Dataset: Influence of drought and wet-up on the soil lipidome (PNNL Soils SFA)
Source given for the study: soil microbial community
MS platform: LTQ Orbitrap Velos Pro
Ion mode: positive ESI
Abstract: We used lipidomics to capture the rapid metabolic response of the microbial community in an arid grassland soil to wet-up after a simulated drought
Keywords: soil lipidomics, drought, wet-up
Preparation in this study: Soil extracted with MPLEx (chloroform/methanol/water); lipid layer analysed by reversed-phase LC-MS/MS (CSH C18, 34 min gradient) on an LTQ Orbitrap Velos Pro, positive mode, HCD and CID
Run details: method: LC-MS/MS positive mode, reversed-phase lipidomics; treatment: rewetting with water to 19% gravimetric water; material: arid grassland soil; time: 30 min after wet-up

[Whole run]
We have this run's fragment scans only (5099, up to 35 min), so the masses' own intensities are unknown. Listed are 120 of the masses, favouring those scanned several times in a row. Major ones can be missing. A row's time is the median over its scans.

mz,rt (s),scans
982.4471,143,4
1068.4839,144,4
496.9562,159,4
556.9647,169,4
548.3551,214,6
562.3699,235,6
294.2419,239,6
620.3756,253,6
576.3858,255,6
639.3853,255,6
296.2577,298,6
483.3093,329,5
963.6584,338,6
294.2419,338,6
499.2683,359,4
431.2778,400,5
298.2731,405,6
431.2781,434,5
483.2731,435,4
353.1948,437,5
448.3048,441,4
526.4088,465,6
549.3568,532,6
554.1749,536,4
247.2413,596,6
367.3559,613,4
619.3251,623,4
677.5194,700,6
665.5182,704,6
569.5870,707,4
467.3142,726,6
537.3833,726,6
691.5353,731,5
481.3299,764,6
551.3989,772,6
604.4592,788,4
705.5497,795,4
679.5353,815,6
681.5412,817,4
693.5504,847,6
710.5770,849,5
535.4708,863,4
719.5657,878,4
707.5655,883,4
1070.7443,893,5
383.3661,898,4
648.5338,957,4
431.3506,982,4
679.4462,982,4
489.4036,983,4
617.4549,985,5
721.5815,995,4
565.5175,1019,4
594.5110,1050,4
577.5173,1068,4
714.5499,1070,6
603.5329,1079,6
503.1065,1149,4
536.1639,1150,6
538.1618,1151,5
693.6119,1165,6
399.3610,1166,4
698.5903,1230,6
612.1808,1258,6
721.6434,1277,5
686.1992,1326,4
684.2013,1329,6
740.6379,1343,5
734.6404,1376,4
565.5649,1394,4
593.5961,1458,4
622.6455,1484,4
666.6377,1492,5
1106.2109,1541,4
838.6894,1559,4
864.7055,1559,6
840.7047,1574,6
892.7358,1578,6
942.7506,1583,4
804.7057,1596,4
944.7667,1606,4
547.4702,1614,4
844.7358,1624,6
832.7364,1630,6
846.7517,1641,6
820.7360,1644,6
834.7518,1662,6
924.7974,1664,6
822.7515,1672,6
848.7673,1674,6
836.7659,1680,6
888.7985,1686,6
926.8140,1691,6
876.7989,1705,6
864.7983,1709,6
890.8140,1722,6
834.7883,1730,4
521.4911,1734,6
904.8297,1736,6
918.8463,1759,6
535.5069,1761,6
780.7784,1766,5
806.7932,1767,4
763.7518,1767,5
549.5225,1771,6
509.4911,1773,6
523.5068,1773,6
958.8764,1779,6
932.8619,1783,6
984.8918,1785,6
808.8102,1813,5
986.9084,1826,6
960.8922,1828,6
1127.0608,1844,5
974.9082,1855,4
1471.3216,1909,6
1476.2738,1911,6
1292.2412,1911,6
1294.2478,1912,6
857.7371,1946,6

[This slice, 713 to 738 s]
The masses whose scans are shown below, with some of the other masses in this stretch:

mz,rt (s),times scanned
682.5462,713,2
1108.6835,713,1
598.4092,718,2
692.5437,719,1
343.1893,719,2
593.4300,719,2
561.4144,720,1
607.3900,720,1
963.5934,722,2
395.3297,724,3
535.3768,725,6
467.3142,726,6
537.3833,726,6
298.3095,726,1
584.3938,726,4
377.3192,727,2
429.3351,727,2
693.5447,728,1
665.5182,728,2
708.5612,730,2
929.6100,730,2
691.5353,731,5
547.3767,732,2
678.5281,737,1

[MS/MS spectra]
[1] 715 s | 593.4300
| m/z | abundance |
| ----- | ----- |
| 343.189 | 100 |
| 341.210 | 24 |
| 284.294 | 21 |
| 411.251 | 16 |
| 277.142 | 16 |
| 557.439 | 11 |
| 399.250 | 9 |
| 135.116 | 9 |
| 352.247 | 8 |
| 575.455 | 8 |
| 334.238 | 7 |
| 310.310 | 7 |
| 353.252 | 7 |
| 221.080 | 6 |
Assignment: Tentative formulas, best first: C37H57N2O4+, score 0.17. Small ions: 135.116 C10H15+.

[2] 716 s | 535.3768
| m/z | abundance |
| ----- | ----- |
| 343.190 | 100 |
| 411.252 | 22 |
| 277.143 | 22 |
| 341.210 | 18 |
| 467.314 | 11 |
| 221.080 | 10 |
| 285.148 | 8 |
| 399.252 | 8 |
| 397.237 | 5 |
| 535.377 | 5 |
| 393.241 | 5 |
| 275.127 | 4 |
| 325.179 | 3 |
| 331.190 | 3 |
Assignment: Best ion formula, uncertain: C35H51O4+. (p = 0.76). Likely class: Prenol lipids.
Assigned peaks: 221.080 C12H13O4+ | 275.127 C16H19O4+ | 277.143 C16H21O4+ | 285.148 C18H21O3+ | 341.210 C22H29O3+ | 343.190 C21H27O4+ | 393.241 C26H33O3+ | 397.237 C25H33O4+ | 399.252 C25H35O4+ | 411.252 C26H35O4+ | 467.314 C30H43O4+ | 535.377 C35H51O4+ precursor

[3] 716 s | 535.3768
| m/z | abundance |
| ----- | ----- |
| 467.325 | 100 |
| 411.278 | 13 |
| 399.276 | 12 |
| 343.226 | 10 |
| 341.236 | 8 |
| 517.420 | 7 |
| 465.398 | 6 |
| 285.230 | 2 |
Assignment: Best ion formula, uncertain: C35H51O4+. This scan alone may not settle the call. Much of the strong signal is not assigned to this ion.

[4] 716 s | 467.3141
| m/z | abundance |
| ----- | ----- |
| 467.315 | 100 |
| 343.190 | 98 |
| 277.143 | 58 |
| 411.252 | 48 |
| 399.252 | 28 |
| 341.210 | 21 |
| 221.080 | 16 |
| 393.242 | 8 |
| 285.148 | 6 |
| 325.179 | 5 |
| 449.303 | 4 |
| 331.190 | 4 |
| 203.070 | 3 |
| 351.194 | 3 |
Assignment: Best ion formula, uncertain: C30H43O4+. May be an in-source fragment. (p = 0.90).
Assigned peaks: 221.080 C12H13O4+ | 277.143 C16H21O4+ | 285.148 C18H21O3+ | 325.179 C21H25O3+ | 331.190 C20H27O4+ | 341.210 C22H29O3+ | 343.190 C21H27O4+ | 393.242 C26H33O3+ | 399.252 C25H35O4+ | 411.252 C26H35O4+ | 449.303 C30H41O3+ | 467.315 C30H43O4+ precursor

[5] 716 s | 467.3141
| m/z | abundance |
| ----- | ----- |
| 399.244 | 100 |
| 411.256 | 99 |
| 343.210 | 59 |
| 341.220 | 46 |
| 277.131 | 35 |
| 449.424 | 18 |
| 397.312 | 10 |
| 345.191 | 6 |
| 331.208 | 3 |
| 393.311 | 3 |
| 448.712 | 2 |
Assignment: Best ion formula, uncertain: C30H43O4+. This scan alone may not settle the call. Much of the strong signal is not assigned to this ion.

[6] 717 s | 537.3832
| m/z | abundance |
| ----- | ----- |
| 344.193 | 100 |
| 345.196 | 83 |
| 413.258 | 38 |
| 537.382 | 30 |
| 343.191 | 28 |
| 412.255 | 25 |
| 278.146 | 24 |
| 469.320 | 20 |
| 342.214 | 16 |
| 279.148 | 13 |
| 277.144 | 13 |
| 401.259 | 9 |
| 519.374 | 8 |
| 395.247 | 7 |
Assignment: Best ion formula, uncertain: C35H51O4+. What was isolated is the M+2 isotope of that ion.

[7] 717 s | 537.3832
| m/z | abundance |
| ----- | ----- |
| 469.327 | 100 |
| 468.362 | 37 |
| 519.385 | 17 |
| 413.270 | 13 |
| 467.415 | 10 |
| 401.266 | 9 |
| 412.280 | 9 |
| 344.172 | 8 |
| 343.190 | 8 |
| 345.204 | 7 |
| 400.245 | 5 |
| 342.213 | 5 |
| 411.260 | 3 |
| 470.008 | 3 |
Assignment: Best ion formula, uncertain: C35H51O4+. What was isolated is the M+2 isotope of that ion.

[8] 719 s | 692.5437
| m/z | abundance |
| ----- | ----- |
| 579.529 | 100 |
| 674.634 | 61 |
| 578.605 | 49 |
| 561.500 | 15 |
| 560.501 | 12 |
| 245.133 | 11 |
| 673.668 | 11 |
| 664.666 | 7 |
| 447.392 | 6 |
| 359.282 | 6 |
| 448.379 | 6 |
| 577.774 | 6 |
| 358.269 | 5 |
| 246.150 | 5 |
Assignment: Likely inorganic or metal-containing ion. (p = 0.65)

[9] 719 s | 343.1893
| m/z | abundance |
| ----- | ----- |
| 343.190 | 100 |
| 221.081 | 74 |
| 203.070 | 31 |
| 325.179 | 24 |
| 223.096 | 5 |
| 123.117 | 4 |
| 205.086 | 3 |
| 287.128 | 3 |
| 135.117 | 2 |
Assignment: The ion is C21H27O4+. May be an in-source fragment. (p = 1.00).
Assigned peaks: 123.117 C9H15+ | 203.070 C12H11O3+ | 221.081 C12H13O4+ | 223.096 C12H15O4+ | 325.179 C21H25O3+ | 343.190 C21H27O4+ precursor

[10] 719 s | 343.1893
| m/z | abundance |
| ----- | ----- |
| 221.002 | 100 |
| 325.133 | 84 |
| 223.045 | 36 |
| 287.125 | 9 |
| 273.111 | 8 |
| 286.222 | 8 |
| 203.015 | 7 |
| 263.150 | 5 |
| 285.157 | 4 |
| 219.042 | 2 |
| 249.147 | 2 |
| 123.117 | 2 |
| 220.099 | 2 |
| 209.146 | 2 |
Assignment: The ion is C21H27O4+. This scan alone may not settle the call. Much of the strong signal is not assigned to this ion.

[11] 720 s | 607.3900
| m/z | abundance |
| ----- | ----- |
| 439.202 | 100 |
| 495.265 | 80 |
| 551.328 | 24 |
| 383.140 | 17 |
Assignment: Likely formula C38H55O4P ([M+H]+, ion C38H56O4P+). (p = 0.88). Likely class: Organic phosphoric acids and derivatives.
Structure candidates for C38H55O4P [M+H]+, most likely first: CC(C)(C)c1ccc(OP(=O)(Oc2ccc(C(C)(C)C)cc2C(C)(C)C)Oc2ccc(C(C)(C)C)cc2C(C)(C)C)cc1 (in silico), p=16% | (2-tert-butylphenyl) bis(2,4-ditert-butylphenyl) phosphate, CC(C)(C)c1ccc(OP(=O)(Oc2ccccc2C(C)(C)C)Oc2ccc(C(C)(C)C)cc2C(C)(C)C)c(C(C)(C)C)c1, p=4% | none of these, p=80%
Assigned peaks: 383.140 C22H24O4P+ | 439.202 C26H32O4P+ | 495.265 C30H40O4P+ | 551.328 C34H48O4P+

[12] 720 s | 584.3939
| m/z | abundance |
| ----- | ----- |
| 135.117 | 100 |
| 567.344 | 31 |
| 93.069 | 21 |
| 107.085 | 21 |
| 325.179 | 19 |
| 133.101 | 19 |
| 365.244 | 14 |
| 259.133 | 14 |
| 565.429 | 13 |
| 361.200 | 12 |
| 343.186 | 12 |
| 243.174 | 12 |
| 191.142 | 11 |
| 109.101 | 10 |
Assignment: Small ions: 135.117 C10H15+, 133.101 C10H13+, 109.101 C8H13+, 107.085 C8H11+, 93.069 C7H9+.

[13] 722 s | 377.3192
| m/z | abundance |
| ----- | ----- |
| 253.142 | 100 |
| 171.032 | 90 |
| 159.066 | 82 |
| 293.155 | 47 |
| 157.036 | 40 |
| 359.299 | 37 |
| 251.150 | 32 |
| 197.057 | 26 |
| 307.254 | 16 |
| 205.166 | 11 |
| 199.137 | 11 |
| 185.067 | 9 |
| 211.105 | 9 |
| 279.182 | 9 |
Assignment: The ion is C28H41+. This scan alone may not settle the call. Much of the strong signal is not assigned to this ion.

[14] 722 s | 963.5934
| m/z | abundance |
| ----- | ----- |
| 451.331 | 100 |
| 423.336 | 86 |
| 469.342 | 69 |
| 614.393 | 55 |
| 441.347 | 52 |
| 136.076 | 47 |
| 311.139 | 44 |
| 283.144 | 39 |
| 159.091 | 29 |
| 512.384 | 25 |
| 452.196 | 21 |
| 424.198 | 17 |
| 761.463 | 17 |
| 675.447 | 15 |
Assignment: Small ions: 159.091 C10H11N2+, 136.076 C8H10NO+. Commonly read as 159.091 (tryptophan immonium), 136.076 (tyrosine immonium), though other structures fit.

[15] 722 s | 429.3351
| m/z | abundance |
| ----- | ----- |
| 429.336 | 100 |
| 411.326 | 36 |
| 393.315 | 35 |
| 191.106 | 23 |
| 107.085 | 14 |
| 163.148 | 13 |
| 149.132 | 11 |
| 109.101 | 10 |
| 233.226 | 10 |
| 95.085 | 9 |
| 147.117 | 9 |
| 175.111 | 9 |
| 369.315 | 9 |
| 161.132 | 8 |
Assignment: Likely formula C28H44O3 ([M+H]+, ion C28H45O3+). (p = 0.73).
Structure candidates for C28H44O3 [M+H]+, most likely first: Ergosterol peroxide, CC(C)C(C)C=CC(C)C1CCC2C1(C)CCC1C23C=CC2(CC(O)CCC12C)OO3, p=18% | CC1=CCCC2(C)C(CCC2C(C)C=CC(C)C(C)C)C(=O)CC2OC(CC1)CC2=O, p=7% | CC(C)C(C)C=CC(C)C1CCC2C(=CC3OOCC4=C3CC(O)CC4)CCCC21C, p=3% | none of these, p=72%
Assigned peaks: 95.085 C7H11+ | 107.085 C8H11+ | 109.101 C8H13+ | 147.117 C11H15+ | 149.132 C11H17+ | 161.132 C12H17+ | 163.148 C12H19+ | 175.111 C12H15O+ | 191.106 C12H15O2+ | 233.226 C17H29+ | 369.315 C26H41O+ | 393.315 C28H41O+ | 411.326 C28H43O2+ | 429.336 C28H45O3+ precursor

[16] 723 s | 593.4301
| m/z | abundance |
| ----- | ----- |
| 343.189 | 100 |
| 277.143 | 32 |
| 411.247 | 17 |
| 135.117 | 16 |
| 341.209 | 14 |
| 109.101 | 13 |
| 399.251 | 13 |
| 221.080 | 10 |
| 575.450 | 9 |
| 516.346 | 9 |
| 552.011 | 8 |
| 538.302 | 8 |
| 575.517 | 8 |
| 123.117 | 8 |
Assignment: Tentative formulas, best first: C37H57N2O4+, score 0.26. Small ions: 135.117 C10H15+, 123.117 C9H15+, 109.101 C8H13+.

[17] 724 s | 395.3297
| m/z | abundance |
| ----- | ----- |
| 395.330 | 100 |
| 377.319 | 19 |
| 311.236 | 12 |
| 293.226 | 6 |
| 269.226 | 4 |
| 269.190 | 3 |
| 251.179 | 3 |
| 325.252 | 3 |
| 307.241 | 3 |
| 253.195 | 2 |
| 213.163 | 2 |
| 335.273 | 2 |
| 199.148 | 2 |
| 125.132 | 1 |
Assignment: The ion is C28H43O+. (p = 1.00). Likely class: Steroids and steroid derivatives.
Assigned peaks: 125.132 C9H17+ | 199.148 C15H19+ | 213.163 C16H21+ | 251.179 C19H23+ | 253.195 C19H25+ | 269.190 C19H25O+ | 269.226 C20H29+ | 293.226 C22H29+ | 307.241 C23H31+ | 311.236 C22H31O+ | 325.252 C23H33O+ | 335.273 C25H35+ | 377.319 C28H41+ | 395.330 C28H43O+ precursor

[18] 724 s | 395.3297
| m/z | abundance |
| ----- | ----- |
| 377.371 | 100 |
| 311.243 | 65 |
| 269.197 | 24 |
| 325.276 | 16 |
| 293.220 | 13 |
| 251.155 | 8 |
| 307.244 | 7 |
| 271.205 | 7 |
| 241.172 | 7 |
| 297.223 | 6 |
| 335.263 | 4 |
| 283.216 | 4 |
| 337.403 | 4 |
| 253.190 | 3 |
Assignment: The ion is C28H43O+. This scan alone may not settle the call. Much of the strong signal is not assigned to this ion.

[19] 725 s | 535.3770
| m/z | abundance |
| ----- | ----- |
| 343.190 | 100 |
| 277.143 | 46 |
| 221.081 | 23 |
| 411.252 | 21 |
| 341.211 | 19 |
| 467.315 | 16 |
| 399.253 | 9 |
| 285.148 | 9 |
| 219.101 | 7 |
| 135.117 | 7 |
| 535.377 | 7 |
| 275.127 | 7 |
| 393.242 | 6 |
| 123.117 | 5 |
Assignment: Best ion formula, uncertain: C35H51O4+. (p = 0.76). Likely class: Prenol lipids.
Assigned peaks: 123.117 C9H15+ | 135.117 C10H15+ | 219.101 C13H15O3+ | 221.081 C12H13O4+ | 275.127 C16H19O4+ | 277.143 C16H21O4+ | 285.148 C18H21O3+ | 341.211 C22H29O3+ | 343.190 C21H27O4+ | 393.242 C26H33O3+ | 399.253 C25H35O4+ | 411.252 C26H35O4+ | 467.315 C30H43O4+ | 535.377 C35H51O4+ precursor

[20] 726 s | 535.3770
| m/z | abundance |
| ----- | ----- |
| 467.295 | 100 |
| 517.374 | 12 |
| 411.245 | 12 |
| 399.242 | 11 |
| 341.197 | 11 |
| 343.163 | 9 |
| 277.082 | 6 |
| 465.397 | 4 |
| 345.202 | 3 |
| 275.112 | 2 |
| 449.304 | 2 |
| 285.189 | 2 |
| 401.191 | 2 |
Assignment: Best ion formula, uncertain: C35H51O4+. This scan alone may not settle the call. Much of the strong signal is not assigned to this ion.

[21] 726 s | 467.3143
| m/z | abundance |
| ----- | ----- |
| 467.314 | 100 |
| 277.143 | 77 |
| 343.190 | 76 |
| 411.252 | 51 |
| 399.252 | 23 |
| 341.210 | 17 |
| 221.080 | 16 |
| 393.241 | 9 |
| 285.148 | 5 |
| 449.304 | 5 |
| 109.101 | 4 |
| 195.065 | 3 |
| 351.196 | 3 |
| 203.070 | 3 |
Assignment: Best ion formula, uncertain: C30H43O4+. May be an in-source fragment. (p = 0.90).
Assigned peaks: 109.101 C8H13+ | 195.065 C10H11O4+ | 221.080 C12H13O4+ | 277.143 C16H21O4+ | 285.148 C18H21O3+ | 341.210 C22H29O3+ | 343.190 C21H27O4+ | 351.196 C23H27O3+ | 393.241 C26H33O3+ | 399.252 C25H35O4+ | 411.252 C26H35O4+ | 449.304 C30H41O3+ | 467.314 C30H43O4+ precursor

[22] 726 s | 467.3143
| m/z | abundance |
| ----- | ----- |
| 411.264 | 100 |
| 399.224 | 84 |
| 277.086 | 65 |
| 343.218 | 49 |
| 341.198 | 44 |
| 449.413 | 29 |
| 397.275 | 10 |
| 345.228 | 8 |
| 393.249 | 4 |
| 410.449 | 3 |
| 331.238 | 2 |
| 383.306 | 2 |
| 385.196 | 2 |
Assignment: Best ion formula, uncertain: C30H43O4+. This scan alone may not settle the call. Much of the strong signal is not assigned to this ion.

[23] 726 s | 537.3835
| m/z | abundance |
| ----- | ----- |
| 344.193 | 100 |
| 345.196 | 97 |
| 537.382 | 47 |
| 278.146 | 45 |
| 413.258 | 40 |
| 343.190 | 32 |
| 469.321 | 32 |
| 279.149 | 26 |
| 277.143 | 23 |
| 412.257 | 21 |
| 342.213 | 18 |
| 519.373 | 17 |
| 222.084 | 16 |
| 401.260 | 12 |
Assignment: Best ion formula, uncertain: C35H51O4+. What was isolated is the M+2 isotope of that ion.

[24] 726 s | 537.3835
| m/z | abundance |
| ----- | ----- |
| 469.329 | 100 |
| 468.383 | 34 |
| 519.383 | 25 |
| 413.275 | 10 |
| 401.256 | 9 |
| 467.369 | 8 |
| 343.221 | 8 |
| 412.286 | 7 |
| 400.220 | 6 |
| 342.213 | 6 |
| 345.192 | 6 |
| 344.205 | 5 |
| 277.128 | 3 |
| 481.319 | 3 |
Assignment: Best ion formula, uncertain: C35H51O4+. What was isolated is the M+2 isotope of that ion. (p = 0.71)

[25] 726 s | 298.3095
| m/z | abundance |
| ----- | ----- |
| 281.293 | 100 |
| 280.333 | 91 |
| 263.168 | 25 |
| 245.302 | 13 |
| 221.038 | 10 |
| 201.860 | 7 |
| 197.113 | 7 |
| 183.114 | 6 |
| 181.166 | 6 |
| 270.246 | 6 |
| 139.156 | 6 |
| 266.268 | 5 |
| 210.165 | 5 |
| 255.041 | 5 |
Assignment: Best ion formula, uncertain: C19H40NO+.

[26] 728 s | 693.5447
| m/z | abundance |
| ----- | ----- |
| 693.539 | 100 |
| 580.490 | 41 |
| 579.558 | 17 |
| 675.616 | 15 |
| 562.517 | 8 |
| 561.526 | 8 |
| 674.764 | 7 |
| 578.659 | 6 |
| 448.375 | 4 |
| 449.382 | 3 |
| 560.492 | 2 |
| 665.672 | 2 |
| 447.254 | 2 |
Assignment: Likely inorganic or metal-containing ion. (p = 0.65)

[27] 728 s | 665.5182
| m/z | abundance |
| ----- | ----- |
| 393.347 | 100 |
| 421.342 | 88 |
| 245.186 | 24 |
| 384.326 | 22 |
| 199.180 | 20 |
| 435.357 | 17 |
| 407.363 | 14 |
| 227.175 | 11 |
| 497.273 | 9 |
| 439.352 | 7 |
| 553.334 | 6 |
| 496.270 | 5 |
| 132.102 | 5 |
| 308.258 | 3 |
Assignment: Likely formula C37H68N4O6 ([M+H]+, ion C37H69N4O6+). (p = 0.71).
Assigned peaks: 132.102 C6H14NO2+ | 199.180 C11H23N2O+ | 227.175 C12H23N2O2+ | 245.186 C12H25N2O3+ | 384.326 C26H42NO+ | 393.347 C24H45N2O2+ | 407.363 C25H47N2O2+ | 421.342 C25H45N2O3+ | 435.357 C26H47N2O3+ | 439.352 C25H47N2O4+

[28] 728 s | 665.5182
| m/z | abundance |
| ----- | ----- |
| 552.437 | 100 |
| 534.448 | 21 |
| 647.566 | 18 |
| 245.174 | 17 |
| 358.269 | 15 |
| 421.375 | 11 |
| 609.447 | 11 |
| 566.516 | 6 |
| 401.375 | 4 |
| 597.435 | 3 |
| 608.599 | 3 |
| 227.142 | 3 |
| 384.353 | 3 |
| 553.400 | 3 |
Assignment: Best ion formula, uncertain: C37H69N4O6+. This scan alone may not settle the call. (p = 0.73).
Assigned peaks: 245.174 C13H25O4+ | 358.269 C18H36N3O4+ | 421.375 C21H49N4O4+

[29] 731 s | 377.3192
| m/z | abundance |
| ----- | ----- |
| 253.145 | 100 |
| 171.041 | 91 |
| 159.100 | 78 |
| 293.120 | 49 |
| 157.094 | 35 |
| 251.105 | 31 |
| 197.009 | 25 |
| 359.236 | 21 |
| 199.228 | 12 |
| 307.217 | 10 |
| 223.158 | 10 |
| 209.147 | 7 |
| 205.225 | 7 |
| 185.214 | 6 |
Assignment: Best ion formula, uncertain: C28H41+. This scan alone may not settle the call. Much of the strong signal is not assigned to this ion.

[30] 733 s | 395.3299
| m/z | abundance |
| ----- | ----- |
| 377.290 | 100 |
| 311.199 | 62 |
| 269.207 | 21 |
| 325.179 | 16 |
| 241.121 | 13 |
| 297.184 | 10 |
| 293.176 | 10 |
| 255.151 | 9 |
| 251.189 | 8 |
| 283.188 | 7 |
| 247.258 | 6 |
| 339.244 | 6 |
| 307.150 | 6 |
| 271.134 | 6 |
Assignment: Best ion formula, uncertain: C28H43O+. Much of the strong signal is not assigned to this ion.

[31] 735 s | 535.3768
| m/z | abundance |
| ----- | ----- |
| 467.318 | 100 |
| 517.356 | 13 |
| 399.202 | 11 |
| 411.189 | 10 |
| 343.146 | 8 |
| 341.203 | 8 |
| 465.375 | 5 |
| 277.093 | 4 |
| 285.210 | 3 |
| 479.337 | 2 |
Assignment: Best ion formula, uncertain: C35H51O4+. This scan alone may not settle the call.

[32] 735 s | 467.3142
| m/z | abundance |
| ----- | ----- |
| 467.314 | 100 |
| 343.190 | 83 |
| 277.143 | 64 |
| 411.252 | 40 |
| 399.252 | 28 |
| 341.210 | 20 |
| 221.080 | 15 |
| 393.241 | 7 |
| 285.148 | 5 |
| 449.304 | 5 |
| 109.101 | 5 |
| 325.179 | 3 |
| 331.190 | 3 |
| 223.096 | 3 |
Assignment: Best ion formula, uncertain: C30H43O4+. May be an in-source fragment. (p = 0.90).
Assigned peaks: 109.101 C8H13+ | 221.080 C12H13O4+ | 277.143 C16H21O4+ | 285.148 C18H21O3+ | 325.179 C21H25O3+ | 341.210 C22H29O3+ | 343.190 C21H27O4+ | 393.241 C26H33O3+ | 399.252 C25H35O4+ | 411.252 C26H35O4+ | 449.304 C30H41O3+ | 467.314 C30H43O4+ precursor

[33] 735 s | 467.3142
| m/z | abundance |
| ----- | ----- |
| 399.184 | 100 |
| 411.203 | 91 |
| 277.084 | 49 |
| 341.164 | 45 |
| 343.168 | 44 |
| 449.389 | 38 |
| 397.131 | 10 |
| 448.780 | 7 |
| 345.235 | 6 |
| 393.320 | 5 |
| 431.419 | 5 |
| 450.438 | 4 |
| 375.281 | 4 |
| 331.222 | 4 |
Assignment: Best ion formula, uncertain: C30H43O4+. This scan alone may not settle the call. Much of the strong signal is not assigned to this ion.

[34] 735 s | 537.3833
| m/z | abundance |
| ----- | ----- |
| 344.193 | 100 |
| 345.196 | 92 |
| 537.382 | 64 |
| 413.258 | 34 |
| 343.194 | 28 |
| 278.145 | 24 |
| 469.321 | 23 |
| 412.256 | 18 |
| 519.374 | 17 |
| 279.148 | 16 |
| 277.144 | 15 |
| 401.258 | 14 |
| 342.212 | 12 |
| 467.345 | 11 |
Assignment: Best ion formula, uncertain: C35H51O4+. What was isolated is the M+2 isotope of that ion.

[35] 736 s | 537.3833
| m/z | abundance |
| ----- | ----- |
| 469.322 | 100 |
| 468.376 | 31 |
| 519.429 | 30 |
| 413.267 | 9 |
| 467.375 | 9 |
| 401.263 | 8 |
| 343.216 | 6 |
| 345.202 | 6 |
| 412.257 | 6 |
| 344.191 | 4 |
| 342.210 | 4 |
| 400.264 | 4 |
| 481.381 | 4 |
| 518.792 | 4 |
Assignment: Best ion formula, uncertain: C35H51O4+. What was isolated is the M+2 isotope of that ion.

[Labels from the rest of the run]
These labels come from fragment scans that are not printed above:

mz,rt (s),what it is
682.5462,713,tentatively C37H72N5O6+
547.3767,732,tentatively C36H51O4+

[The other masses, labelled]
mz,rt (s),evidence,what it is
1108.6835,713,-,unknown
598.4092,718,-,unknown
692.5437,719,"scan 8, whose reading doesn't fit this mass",unknown
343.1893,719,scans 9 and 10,C21H27O4+
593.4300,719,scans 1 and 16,unknown
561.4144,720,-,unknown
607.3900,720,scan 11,probably C38H55O4P [M+H]+
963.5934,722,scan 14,unknown
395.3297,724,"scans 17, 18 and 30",C28H43O+
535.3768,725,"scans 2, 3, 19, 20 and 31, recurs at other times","tentatively C35H51O4+ (perhaps background, or a peak's tail)"
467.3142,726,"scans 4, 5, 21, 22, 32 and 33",tentatively C30H43O4+
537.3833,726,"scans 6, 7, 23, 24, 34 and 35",perhaps an isotope peak of C35H51O4+
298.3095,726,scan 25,tentatively C19H40NO+
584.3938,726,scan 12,unknown
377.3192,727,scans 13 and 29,probably C28H41+ (the spectrum may be mixed)
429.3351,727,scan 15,probably C28H44O3 [M+H]+
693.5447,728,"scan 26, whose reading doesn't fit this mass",unknown
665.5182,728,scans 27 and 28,probably C37H68N4O6 [M+H]+
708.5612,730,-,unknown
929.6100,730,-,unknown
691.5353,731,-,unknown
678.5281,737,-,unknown